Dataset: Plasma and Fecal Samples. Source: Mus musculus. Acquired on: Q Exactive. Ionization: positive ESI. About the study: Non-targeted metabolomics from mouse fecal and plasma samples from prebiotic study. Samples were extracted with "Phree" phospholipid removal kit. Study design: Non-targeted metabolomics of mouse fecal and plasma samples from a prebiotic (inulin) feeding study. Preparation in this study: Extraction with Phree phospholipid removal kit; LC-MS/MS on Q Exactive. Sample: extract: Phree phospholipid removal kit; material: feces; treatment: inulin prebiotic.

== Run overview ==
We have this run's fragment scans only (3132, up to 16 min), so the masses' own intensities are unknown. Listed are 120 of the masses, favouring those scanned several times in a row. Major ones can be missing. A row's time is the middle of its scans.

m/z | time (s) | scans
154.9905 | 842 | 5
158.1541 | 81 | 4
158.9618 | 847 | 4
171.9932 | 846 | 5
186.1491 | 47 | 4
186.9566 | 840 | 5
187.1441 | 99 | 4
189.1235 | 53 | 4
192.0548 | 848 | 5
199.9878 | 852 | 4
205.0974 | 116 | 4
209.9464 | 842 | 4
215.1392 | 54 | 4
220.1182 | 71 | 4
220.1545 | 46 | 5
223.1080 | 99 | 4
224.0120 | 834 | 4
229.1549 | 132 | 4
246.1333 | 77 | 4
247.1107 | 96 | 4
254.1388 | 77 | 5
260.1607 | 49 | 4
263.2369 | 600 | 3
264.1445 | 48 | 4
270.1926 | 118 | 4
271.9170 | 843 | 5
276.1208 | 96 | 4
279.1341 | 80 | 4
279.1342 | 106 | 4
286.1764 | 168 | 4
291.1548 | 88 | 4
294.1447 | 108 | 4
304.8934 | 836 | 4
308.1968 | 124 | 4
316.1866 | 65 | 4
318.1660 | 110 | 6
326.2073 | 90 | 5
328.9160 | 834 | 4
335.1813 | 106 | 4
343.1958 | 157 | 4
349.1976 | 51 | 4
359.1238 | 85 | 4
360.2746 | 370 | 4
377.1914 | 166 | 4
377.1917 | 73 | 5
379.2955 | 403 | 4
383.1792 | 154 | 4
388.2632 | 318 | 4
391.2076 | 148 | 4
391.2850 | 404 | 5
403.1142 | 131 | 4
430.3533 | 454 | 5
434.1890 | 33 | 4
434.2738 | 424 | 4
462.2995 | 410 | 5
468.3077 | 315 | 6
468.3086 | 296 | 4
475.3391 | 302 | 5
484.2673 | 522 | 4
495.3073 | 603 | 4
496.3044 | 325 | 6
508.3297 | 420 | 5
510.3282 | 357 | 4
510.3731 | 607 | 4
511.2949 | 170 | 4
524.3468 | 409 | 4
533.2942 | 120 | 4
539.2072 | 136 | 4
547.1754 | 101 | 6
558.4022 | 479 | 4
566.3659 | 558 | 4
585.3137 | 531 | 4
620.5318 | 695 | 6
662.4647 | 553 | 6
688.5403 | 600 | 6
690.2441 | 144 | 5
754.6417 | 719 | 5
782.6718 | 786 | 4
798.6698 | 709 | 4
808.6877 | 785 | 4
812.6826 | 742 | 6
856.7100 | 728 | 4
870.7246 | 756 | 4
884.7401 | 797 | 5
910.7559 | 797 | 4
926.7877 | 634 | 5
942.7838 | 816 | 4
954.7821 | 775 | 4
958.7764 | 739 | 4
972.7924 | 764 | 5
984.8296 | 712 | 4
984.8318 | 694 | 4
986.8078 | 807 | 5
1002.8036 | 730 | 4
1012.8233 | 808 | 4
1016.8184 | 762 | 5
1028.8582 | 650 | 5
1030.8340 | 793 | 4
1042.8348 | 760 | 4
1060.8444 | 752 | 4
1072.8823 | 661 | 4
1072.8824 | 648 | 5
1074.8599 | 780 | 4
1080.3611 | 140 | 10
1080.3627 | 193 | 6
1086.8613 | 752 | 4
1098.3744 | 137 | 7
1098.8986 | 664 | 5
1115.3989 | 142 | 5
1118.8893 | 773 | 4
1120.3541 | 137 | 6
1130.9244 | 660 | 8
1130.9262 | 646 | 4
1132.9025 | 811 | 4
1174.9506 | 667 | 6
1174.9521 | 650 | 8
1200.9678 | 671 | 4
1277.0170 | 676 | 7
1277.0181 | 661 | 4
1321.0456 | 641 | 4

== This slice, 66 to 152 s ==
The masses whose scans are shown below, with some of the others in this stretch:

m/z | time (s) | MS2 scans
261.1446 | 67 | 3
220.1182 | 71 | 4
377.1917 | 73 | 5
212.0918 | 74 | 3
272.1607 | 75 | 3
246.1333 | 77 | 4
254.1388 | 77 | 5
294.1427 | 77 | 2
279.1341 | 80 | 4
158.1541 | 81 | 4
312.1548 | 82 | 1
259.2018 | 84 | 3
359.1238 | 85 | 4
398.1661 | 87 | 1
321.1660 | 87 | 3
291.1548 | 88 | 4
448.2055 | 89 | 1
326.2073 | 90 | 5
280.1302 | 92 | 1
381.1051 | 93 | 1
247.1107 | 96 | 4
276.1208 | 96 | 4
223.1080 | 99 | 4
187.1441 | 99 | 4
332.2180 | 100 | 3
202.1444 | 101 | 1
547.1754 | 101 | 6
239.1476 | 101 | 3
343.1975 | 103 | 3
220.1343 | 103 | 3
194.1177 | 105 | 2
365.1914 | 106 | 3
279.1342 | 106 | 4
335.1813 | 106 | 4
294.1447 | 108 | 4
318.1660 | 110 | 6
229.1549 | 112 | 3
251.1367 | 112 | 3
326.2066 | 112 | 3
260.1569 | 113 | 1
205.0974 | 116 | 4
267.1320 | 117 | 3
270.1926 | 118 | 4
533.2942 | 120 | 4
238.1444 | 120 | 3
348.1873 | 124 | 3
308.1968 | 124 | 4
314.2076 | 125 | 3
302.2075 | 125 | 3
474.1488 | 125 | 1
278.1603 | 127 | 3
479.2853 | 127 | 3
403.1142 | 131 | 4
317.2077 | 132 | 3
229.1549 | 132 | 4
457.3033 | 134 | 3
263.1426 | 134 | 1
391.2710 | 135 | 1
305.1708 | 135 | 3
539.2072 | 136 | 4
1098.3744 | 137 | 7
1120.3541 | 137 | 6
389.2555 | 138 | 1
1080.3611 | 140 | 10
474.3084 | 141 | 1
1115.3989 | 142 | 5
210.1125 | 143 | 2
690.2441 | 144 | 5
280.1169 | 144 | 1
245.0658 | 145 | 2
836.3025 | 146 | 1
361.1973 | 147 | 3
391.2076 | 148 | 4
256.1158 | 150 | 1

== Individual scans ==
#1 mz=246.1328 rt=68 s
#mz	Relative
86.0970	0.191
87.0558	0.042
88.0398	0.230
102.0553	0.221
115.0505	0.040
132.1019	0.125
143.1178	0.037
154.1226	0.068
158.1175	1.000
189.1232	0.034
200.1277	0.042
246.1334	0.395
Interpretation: Best ion formula, uncertain: C11H20NO5+. (p = 0.70). Class: Carboxylic acids and derivatives.
Peak assignments: m/z 246.1334 C11H20NO5+ (precursor); m/z 200.1277 C10H18NO3+ (loss of CH2O2); m/z 158.1175 C8H16NO2+ (loss of C3H4O3); m/z 154.1226 C9H16NO+ (loss of C2H4O4); m/z 132.1019 C6H14NO2+; m/z 102.0553 C4H8NO2+; m/z 88.0398 C3H6NO2+; m/z 86.0970 C5H12N+

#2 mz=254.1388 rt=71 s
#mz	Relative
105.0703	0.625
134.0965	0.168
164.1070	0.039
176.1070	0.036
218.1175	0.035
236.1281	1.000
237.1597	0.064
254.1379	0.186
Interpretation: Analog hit: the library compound | OCC(O)C(O)C(O)CNCCc1ccccc1 | [M+H]+ | delta -2.0157 | -H2. (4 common, 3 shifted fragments) Formula C13H19NO4, [M+H]+. Reads as two fewer hydrogens (one more ring or double bond).
Peak assignments: m/z 254.1379 C13H20NO4+ (precursor); m/z 236.1281 C13H18NO3+ (loss of H2O); m/z 218.1175 C13H16NO2+ (loss of 2 H2O); m/z 164.1070 C10H14NO+ (loss of C3H6O3); m/z 134.0965 C9H12N+; m/z 105.0703 C8H9+

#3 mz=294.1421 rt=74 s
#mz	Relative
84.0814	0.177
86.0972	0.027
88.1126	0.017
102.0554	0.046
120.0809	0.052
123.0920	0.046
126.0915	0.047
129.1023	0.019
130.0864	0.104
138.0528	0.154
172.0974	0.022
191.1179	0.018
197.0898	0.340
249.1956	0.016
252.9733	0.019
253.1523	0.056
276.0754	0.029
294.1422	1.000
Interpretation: C12H21N3NaO4+; most likely C12H21N3O4 as [M+Na]+. No structure assigned. (p = 0.96).
Possible structures for C12H21N3O4 [M+Na]+ (probability): Gly-Val-Pro, CC(C)C(NC(=O)CN)C(=O)N1CCCC1C(=O)O: 0.44; something else: 0.56
Peak assignments: m/z 294.1422 C12H21N3NaO4+ (precursor); m/z 197.0898 C7H14N2NaO3+ (loss of C5H7NO); m/z 191.1179 C11H15N2O+; m/z 172.0974 C8H14NO3+; m/z 138.0528 C5H9NNaO2+; m/z 130.0864 C6H12NO2+; m/z 129.1023 C6H13N2O+; m/z 126.0915 C7H12NO+; m/z 123.0920 C7H11N2+; m/z 120.0809 C8H10N+; m/z 102.0554 C4H8NO2+; m/z 88.1126 C5H14N+; m/z 86.0972 C5H12N+; m/z 84.0814 C5H10N+

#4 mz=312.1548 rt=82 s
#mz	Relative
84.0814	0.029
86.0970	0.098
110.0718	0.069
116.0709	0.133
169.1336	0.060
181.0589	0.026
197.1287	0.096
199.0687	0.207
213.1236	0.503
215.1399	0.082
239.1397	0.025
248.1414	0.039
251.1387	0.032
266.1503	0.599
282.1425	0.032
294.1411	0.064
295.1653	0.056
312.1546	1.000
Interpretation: Composition C14H22N3O5+; not identified further. Another ion of the same compound would help confirm this. (p = 0.91).
Peak assignments: m/z 312.1546 C14H22N3O5+ (precursor); m/z 266.1503 C13H20N3O3+ (loss of CH2O2); m/z 251.1387 C13H19N2O3+ (loss of CH3NO2); m/z 239.1397 C12H19N2O3+ (loss of C2H3NO2); m/z 215.1399 C10H19N2O3+ (loss of C4H3NO2); m/z 213.1236 C10H17N2O3+ (loss of C4H5NO2); m/z 197.1287 C10H17N2O2+; m/z 169.1336 C9H17N2O+; m/z 116.0709 C5H10NO2+; m/z 110.0718 C5H8N3+; m/z 86.0970 C5H12N+; m/z 84.0814 C5H10N+

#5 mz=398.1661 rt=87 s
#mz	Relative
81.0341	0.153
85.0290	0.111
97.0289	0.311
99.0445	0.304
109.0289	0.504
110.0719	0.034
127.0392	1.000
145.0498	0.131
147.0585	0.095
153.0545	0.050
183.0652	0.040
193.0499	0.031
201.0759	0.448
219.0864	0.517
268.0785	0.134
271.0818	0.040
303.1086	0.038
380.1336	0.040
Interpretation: C15H28NO11+; most likely C15H24O11 as [M+NH4]+. No structure assigned. (p = 0.97).
Peak assignments: m/z 219.0864 C9H15O6+; m/z 201.0759 C9H13O5+; m/z 183.0652 C9H11O4+; m/z 153.0545 C8H9O3+; m/z 145.0498 C6H9O4+; m/z 127.0392 C6H7O3+; m/z 109.0289 C6H5O2+; m/z 99.0445 C5H7O2+; m/z 97.0289 C5H5O2+; m/z 85.0290 C4H5O2+; m/z 81.0341 C5H5O+

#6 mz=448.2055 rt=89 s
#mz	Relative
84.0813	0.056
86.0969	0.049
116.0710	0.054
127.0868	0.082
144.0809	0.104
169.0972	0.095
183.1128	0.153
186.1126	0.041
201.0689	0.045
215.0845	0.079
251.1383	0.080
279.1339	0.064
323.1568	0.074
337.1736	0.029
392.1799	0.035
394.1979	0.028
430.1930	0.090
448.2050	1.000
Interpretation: Low-mass fragments fit 144.0809 C10H10N+, 127.0868 C6H11N2O+, 116.0710 C5H10NO2+, 86.0969 C5H12N+, 84.0813 C5H10N+. Often a marker: 86.0969 (leucine or isoleucine immonium), 84.0813 (lysine or pipecolate immonium); isomers are possible.

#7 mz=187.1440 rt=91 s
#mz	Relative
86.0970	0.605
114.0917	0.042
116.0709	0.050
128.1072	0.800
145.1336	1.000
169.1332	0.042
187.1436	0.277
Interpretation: Composition C9H19N2O2+; not identified further. (p = 1.00).
Peak assignments: m/z 187.1436 C9H19N2O2+ (precursor); m/z 169.1332 C9H17N2O+ (loss of H2O); m/z 145.1336 C7H17N2O+ (loss of C2H2O); m/z 128.1072 C7H14NO+ (loss of C2H5NO); m/z 116.0709 C5H10NO2+ (loss of C4H9N); m/z 114.0917 C6H12NO+ (loss of C3H7NO); m/z 86.0970 C5H12N+

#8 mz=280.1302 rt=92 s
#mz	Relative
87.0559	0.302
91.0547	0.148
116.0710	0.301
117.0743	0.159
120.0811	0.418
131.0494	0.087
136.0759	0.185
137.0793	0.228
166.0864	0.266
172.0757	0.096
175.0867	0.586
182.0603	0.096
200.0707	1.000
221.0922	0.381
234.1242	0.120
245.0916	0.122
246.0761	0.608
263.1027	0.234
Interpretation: Level 2: asparaginyl-phenylalanine | C13H17N3O4 | [M+H]+ | N(C(=O)C(N)CC(N)=O)C(Cc1ccccc1)C(=O)O.
Peak assignments: m/z 263.1027 C13H15N2O4+ (loss of NH3); m/z 245.0916 C13H13N2O3+ (loss of H2O + NH3); m/z 234.1242 C12H16N3O2+ (loss of CH2O2); m/z 221.0922 C11H13N2O3+ (*C(N)C(=O)NC(Cc1ccccc1)C(=O)O); m/z 200.0707 C12H10NO2+; m/z 182.0603 C12H8NO+; m/z 175.0867 C10H11N2O+; m/z 172.0757 C11H10NO+; m/z 166.0864 C9H12NO2+ (*NC(Cc1ccccc1)C(=O)O); m/z 131.0494 C9H7O+; m/z 120.0811 C8H10N+ phenylalanine immonium; m/z 91.0547 C7H7+ benzyl/tropylium; m/z 87.0559 C3H7N2O+

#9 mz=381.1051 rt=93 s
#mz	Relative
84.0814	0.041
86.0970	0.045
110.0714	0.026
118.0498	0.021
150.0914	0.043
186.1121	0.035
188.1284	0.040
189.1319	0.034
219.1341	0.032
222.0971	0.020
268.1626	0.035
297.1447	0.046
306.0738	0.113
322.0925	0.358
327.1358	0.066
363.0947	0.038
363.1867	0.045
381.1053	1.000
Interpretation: Best ion formula, uncertain: C18H18N2NaO6+. Another ion of the same compound would help confirm this. (p = 0.76).
Peak assignments: m/z 381.1053 C18H18N2NaO6+ (precursor); m/z 363.0947 C18H16N2NaO5+ (loss of H2O); m/z 322.0925 C16H15N2NaO4+•; m/z 306.0738 C16H13NNaO4+ (loss of C2H5NO2); m/z 150.0914 C9H12NO+; m/z 118.0498 C4H8NO3+; m/z 86.0970 C5H12N+; m/z 84.0814 C5H10N+

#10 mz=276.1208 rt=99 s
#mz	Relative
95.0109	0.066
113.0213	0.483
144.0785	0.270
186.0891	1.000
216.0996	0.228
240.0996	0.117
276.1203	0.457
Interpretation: C13H19NNaO4+; most likely C13H19NO4 as [M+Na]+. No structure assigned. (p = 0.99).
Peak assignments: m/z 276.1203 C13H19NNaO4+ (precursor); m/z 216.0996 C11H15NNaO2+ (loss of C2H4O2); m/z 186.0891 C10H13NNaO+ (loss of C3H6O3); m/z 144.0785 C8H11NNa+; m/z 113.0213 C3H6NaO3+; m/z 95.0109 C3H4NaO2+

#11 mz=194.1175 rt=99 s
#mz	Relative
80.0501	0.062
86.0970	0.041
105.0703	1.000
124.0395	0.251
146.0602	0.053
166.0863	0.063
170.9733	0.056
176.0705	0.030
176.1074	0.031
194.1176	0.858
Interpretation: Composition C11H16NO2+; not identified further. (p = 1.00).
Peak assignments: m/z 194.1176 C11H16NO2+ (precursor); m/z 166.0863 C9H12NO2+ (loss of C2H4); m/z 146.0602 C9H8NO+; m/z 124.0395 C6H6NO2+ (loss of C5H10); m/z 105.0703 C8H9+ (loss of C3H7NO2); m/z 86.0970 C5H12N+; m/z 80.0501 C5H6N+

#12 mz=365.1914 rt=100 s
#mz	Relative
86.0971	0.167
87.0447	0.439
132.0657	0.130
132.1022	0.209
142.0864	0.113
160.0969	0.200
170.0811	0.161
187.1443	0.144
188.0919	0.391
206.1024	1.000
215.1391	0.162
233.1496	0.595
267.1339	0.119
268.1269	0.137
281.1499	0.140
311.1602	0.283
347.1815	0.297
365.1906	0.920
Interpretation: C15H29N2O8+; most likely C15H28N2O8 as [M+H]+. No structure assigned. (p = 0.72).
Peak assignments: m/z 365.1906 C15H29N2O8+ (precursor); m/z 347.1815 C15H27N2O7+ (loss of H2O); m/z 311.1602 C15H23N2O5+ (loss of 3 H2O); m/z 281.1499 C14H21N2O4+; m/z 267.1339 C13H19N2O4+; m/z 233.1496 C10H21N2O4+; m/z 215.1391 C10H19N2O3+; m/z 206.1024 C8H16NO5+; m/z 188.0919 C8H14NO4+; m/z 187.1443 C9H19N2O2+; m/z 170.0811 C8H12NO3+; m/z 160.0969 C7H14NO3+; m/z 142.0864 C7H12NO2+; m/z 132.1022 C6H14NO2+; m/z 132.0657 C5H10NO3+; m/z 87.0447 C4H7O2+; m/z 86.0971 C5H12N+

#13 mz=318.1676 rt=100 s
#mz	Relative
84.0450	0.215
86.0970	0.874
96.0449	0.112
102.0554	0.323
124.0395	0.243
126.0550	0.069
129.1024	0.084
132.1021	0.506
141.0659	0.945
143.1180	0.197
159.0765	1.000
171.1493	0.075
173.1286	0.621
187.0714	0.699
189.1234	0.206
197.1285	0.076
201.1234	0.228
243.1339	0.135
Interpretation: C13H24N3O6+; most likely C13H23N3O6 as [M+H]+. No structure assigned. (p = 0.99).
Peak assignments: m/z 243.1339 C11H19N2O4+ (loss of C2H5NO2); m/z 201.1234 C9H17N2O3+; m/z 197.1285 C10H17N2O2+; m/z 189.1234 C8H17N2O3+; m/z 187.0714 C7H11N2O4+; m/z 173.1286 C8H17N2O2+; m/z 171.1493 C9H19N2O+; m/z 159.0765 C6H11N2O3+; m/z 143.1180 C7H15N2O+; m/z 141.0659 C6H9N2O2+; m/z 132.1021 C6H14NO2+; m/z 129.1024 C6H13N2O+; m/z 126.0550 C6H8NO2+; m/z 124.0395 C6H6NO2+; m/z 102.0554 C4H8NO2+; m/z 96.0449 C5H6NO+; m/z 86.0970 C5H12N+; m/z 84.0450 C4H6NO+

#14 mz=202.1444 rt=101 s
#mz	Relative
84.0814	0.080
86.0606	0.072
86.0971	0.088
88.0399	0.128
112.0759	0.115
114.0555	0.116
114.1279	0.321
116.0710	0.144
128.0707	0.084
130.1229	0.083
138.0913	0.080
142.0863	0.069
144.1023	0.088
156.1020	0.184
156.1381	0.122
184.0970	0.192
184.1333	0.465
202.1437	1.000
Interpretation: C10H20NO3+; most likely C10H19NO3 as [M+H]+. No structure assigned. (p = 0.73).
Peak assignments: m/z 202.1437 C10H20NO3+ (precursor); m/z 184.1333 C10H18NO2+ (loss of H2O); m/z 156.1381 C9H18NO+ (loss of CH2O2); m/z 156.1020 C8H14NO2+ (loss of C2H6O); m/z 144.1023 C7H14NO2+ (loss of C3H6O); m/z 142.0863 C7H12NO2+ (loss of C3H8O); m/z 138.0913 C8H12NO+; m/z 130.1229 C7H16NO+ (loss of C3H4O2); m/z 128.0707 C6H10NO2+ (loss of C4H10O); m/z 116.0710 C5H10NO2+ (loss of C5H10O); m/z 114.1279 C7H16N+ (loss of C3H4O3); m/z 114.0555 C5H8NO2+ (loss of C5H12O); m/z 112.0759 C6H10NO+ (loss of C4H10O2); m/z 88.0399 C3H6NO2+; m/z 86.0971 C5H12N+; m/z 86.0606 C4H8NO+; m/z 84.0814 C5H10N+

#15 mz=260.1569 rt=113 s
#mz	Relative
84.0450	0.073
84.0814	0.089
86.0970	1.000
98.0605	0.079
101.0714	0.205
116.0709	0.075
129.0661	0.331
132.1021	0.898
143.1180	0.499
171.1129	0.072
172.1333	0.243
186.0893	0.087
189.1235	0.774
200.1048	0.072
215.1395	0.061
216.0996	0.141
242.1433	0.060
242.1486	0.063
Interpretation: Low-mass fragments fit 132.1021 C6H14NO2+, 86.0970 C5H12N+. Often a marker: 86.0970 (leucine or isoleucine immonium); isomers are possible.

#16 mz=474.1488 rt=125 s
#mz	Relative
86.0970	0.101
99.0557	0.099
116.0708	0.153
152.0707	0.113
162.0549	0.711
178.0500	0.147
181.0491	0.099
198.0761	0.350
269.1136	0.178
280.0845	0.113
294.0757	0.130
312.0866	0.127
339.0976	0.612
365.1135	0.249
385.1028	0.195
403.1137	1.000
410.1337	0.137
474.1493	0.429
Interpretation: Precursor loses CH2O2 + H2O to 410.1337. Low-mass fragments fit 152.0707 C8H10NO2+, 116.0708 C5H10NO2+, 99.0557 C4H7N2O+, 86.0970 C5H12N+.

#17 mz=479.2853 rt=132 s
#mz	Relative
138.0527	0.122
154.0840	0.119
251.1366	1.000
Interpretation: Composition C22H40N4NaO6+; not identified further. (p = 0.97).
Peak assignments: m/z 251.1366 C11H20N2NaO3+; m/z 154.0840 C6H13NNaO2+; m/z 138.0527 C5H9NNaO2+

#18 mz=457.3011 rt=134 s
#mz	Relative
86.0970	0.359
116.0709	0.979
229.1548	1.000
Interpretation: Composition C22H41N4O6+; not identified further. (p = 0.98).
Peak assignments: m/z 229.1548 C11H21N2O3+; m/z 116.0709 C5H10NO2+; m/z 86.0970 C5H12N+

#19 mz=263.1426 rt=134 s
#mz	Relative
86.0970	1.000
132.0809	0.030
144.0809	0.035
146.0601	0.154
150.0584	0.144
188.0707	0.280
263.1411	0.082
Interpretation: [M+H]+ of C11H22N2O3S. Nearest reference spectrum H-Ile-Met-OH, CCC(C)C(N)C(=O)NC(CCSC)C(=O)O; the fit is partial, so an isomer is as likely.
Peak assignments: m/z 263.1411 C11H23N2O3S+ (precursor); m/z 150.0584 C5H12NO2S+; m/z 86.0970 C5H12N+

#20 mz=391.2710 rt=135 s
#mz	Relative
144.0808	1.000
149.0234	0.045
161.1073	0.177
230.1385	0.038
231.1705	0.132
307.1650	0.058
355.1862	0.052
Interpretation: Candidate ion formulas, none certain: C21H35N4O3+, score 0.28. Low-mass fragments fit 161.1073 C10H13N2+, 144.0808 C10H10N+.

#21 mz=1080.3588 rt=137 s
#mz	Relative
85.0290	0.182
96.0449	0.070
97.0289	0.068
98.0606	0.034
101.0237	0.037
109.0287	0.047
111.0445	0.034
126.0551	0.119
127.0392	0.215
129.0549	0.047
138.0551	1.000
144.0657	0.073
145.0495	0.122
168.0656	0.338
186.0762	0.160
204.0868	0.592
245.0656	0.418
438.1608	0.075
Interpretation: Low-mass fragments fit 168.0656 C8H10NO3+, 144.0657 C6H10NO3+, 138.0551 C7H8NO2+, 127.0392 C6H7O3+, 126.0551 C6H8NO2+, 97.0289 C5H5O2+, 96.0449 C5H6NO+, 85.0290 C4H5O2+.

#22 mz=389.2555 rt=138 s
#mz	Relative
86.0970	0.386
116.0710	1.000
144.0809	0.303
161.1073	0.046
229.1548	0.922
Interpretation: Candidate ion formulas, none certain: C21H33N4O3+, score 0.13. Low-mass fragments fit 144.0809 C10H10N+, 116.0710 C5H10NO2+, 86.0970 C5H12N+. Often a marker: 86.0970 (leucine or isoleucine immonium); isomers are possible.

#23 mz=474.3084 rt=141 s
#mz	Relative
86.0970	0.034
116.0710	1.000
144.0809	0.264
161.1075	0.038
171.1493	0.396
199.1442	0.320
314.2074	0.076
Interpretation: Low-mass fragments fit 171.1493 C9H19N2O+, 144.0809 C10H10N+, 116.0710 C5H10NO2+.

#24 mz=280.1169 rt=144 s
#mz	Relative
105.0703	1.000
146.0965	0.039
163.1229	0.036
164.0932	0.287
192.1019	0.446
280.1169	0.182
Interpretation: C14H18NO5+; most likely C14H17NO5 as [M+H]+. No structure assigned. (p = 0.89).
Peak assignments: m/z 280.1169 C14H18NO5+ (precursor); m/z 192.1019 C11H14NO2+ (loss of C3H4O3); m/z 105.0703 C8H9+

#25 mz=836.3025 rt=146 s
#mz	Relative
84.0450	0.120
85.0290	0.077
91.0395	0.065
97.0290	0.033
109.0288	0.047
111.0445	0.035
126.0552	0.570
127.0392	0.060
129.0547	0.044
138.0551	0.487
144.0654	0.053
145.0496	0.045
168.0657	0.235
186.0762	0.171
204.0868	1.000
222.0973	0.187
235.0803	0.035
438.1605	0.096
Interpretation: Composition C32H54NO24+; not identified further. (p = 0.97).
Peak assignments: m/z 438.1605 C17H28NO12+; m/z 222.0973 C8H16NO6+; m/z 204.0868 C8H14NO5+; m/z 186.0762 C8H12NO4+; m/z 168.0657 C8H10NO3+; m/z 145.0496 C6H9O4+; m/z 144.0654 C6H10NO3+; m/z 138.0551 C7H8NO2+; m/z 129.0547 C6H9O3+; m/z 127.0392 C6H7O3+; m/z 126.0552 C6H8NO2+; m/z 109.0288 C6H5O2+; m/z 91.0395 C3H7O3+; m/z 85.0290 C4H5O2+; m/z 84.0450 C4H6NO+

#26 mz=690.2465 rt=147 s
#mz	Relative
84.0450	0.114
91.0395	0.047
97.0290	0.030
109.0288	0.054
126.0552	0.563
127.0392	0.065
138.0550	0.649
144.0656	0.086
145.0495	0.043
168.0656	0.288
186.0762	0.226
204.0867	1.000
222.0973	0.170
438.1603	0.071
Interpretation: Composition C26H44NO20+; not identified further. (p = 1.00).
Peak assignments: m/z 438.1603 C17H28NO12+; m/z 222.0973 C8H16NO6+; m/z 204.0867 C8H14NO5+; m/z 186.0762 C8H12NO4+; m/z 168.0656 C8H10NO3+; m/z 145.0495 C6H9O4+; m/z 144.0656 C6H10NO3+; m/z 138.0550 C7H8NO2+; m/z 127.0392 C6H7O3+; m/z 126.0552 C6H8NO2+; m/z 109.0288 C6H5O2+; m/z 91.0395 C3H7O3+; m/z 84.0450 C4H6NO+

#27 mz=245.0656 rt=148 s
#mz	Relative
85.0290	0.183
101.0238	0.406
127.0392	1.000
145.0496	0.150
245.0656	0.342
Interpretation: Best ion formula, uncertain: C10H13O7+. (p = 0.51).
Peak assignments: m/z 245.0656 C10H13O7+ (precursor); m/z 145.0496 C6H9O4+; m/z 127.0392 C6H7O3+; m/z 101.0238 C4H5O3+; m/z 85.0290 C4H5O2+

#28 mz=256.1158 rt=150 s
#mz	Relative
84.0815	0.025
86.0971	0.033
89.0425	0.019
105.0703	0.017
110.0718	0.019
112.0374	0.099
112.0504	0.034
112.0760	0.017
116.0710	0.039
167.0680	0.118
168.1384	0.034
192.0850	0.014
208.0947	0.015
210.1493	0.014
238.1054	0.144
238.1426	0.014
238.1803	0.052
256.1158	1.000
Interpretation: C10H19NNaO5+; most likely C10H19NO5 as [M+Na]+. No structure assigned. (p = 0.97).
Peak assignments: m/z 256.1158 C10H19NNaO5+ (precursor); m/z 238.1054 C10H17NNaO4+ (loss of H2O); m/z 208.0947 C9H15NNaO3+ (loss of CH4O2); m/z 167.0680 C7H12NaO3+ (loss of C3H7NO2); m/z 116.0710 C5H10NO2+; m/z 112.0760 C6H10NO+; m/z 112.0374 C3H7NNaO2+; m/z 105.0703 C8H9+; m/z 86.0971 C5H12N+; m/z 84.0815 C5H10N+

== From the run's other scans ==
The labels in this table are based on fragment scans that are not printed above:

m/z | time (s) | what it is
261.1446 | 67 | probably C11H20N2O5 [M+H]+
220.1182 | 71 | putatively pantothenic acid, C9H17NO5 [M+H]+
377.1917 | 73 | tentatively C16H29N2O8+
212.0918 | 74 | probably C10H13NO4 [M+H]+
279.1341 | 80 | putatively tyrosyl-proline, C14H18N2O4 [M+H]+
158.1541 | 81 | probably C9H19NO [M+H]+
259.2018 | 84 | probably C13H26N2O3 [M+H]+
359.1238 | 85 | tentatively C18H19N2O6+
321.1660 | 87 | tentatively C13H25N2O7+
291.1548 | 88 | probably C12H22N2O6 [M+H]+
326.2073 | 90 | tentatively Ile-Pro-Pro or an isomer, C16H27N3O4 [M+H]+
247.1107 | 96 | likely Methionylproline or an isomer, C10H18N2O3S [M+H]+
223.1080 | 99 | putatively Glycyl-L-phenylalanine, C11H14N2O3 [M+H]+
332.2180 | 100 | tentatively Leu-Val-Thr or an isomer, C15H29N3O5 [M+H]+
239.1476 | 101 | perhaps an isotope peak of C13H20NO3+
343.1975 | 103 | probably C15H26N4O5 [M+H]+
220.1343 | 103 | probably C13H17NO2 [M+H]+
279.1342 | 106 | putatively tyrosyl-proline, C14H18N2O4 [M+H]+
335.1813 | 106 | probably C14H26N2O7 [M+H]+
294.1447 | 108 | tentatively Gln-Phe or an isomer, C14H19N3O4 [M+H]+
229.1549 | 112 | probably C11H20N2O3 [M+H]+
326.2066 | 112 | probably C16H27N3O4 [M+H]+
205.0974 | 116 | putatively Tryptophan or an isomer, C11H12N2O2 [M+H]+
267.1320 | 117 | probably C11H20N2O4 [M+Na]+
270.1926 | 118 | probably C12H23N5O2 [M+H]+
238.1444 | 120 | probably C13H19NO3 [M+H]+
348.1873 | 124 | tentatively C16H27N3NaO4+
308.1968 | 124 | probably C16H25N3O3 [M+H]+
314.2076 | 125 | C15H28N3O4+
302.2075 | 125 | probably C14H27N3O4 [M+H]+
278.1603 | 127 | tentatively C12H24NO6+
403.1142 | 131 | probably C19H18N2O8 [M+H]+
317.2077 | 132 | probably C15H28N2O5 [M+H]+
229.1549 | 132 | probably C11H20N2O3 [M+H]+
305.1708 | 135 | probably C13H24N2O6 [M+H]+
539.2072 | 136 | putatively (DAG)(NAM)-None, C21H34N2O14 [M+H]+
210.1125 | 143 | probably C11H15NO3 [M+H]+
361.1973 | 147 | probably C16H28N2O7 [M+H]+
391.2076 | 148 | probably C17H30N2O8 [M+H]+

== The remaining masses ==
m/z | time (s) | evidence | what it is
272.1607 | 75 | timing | probably [M+H]+ of the molecule that gives 294.1427 (C12H21N3O4)
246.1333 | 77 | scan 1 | tentatively C11H20NO5+
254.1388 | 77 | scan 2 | probably C13H19NO4 [M+H]+
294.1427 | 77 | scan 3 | probably C12H21N3O4 [M+Na]+
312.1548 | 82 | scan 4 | probably C14H22N3O5+
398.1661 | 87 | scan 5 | probably C15H24O11 [M+NH4]+
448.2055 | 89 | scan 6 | unknown
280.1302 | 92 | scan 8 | putatively asparaginyl-phenylalanine, C13H17N3O4 [M+H]+
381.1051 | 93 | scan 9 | tentatively C18H18N2NaO6+
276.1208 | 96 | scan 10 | probably C13H19NO4 [M+Na]+
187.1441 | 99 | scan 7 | C9H19N2O2+
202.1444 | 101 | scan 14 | probably C10H19NO3 [M+H]+
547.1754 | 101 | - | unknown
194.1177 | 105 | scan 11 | C11H16NO2+
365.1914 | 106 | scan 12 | probably C15H28N2O8 [M+H]+
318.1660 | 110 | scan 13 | probably C13H23N3O6 [M+H]+
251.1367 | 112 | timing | probably [M+Na]+ of the molecule that gives 229.1549 (C11H20N2O3)
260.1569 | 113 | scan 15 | unknown
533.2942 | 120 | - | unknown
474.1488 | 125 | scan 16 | unknown
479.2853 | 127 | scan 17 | C22H40N4NaO6+
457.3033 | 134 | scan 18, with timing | probably [2M+H]+ of the molecule that gives 229.1549 (C11H20N2O3)
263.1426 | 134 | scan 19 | tentatively H-Ile-Met-OH or an isomer, C11H22N2O3S [M+H]+
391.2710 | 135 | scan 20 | unknown
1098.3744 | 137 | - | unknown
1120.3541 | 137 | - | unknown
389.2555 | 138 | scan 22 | unknown
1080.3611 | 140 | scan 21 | unknown
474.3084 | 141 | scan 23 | unknown
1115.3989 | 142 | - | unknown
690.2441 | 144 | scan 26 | C26H44NO20+
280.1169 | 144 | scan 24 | probably C14H17NO5 [M+H]+
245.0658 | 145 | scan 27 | tentatively C10H13O7+
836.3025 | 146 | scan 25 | C32H54NO24+
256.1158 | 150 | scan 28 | probably C10H19NO5 [M+Na]+

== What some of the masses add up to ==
- At 77 s, 2 masses probably come from one molecule, C12H21N3O4: 294.1427 [M+Na]+ and 272.1607 [M+H]+.
- At 112 s, 2 masses probably come from one molecule, C11H20N2O3: 229.1549 [M+H]+ and 251.1367 [M+Na]+.
- At 132 s, 2 masses probably come from one molecule, C11H20N2O3: 229.1549 [M+H]+ and 457.3033 [2M+H]+.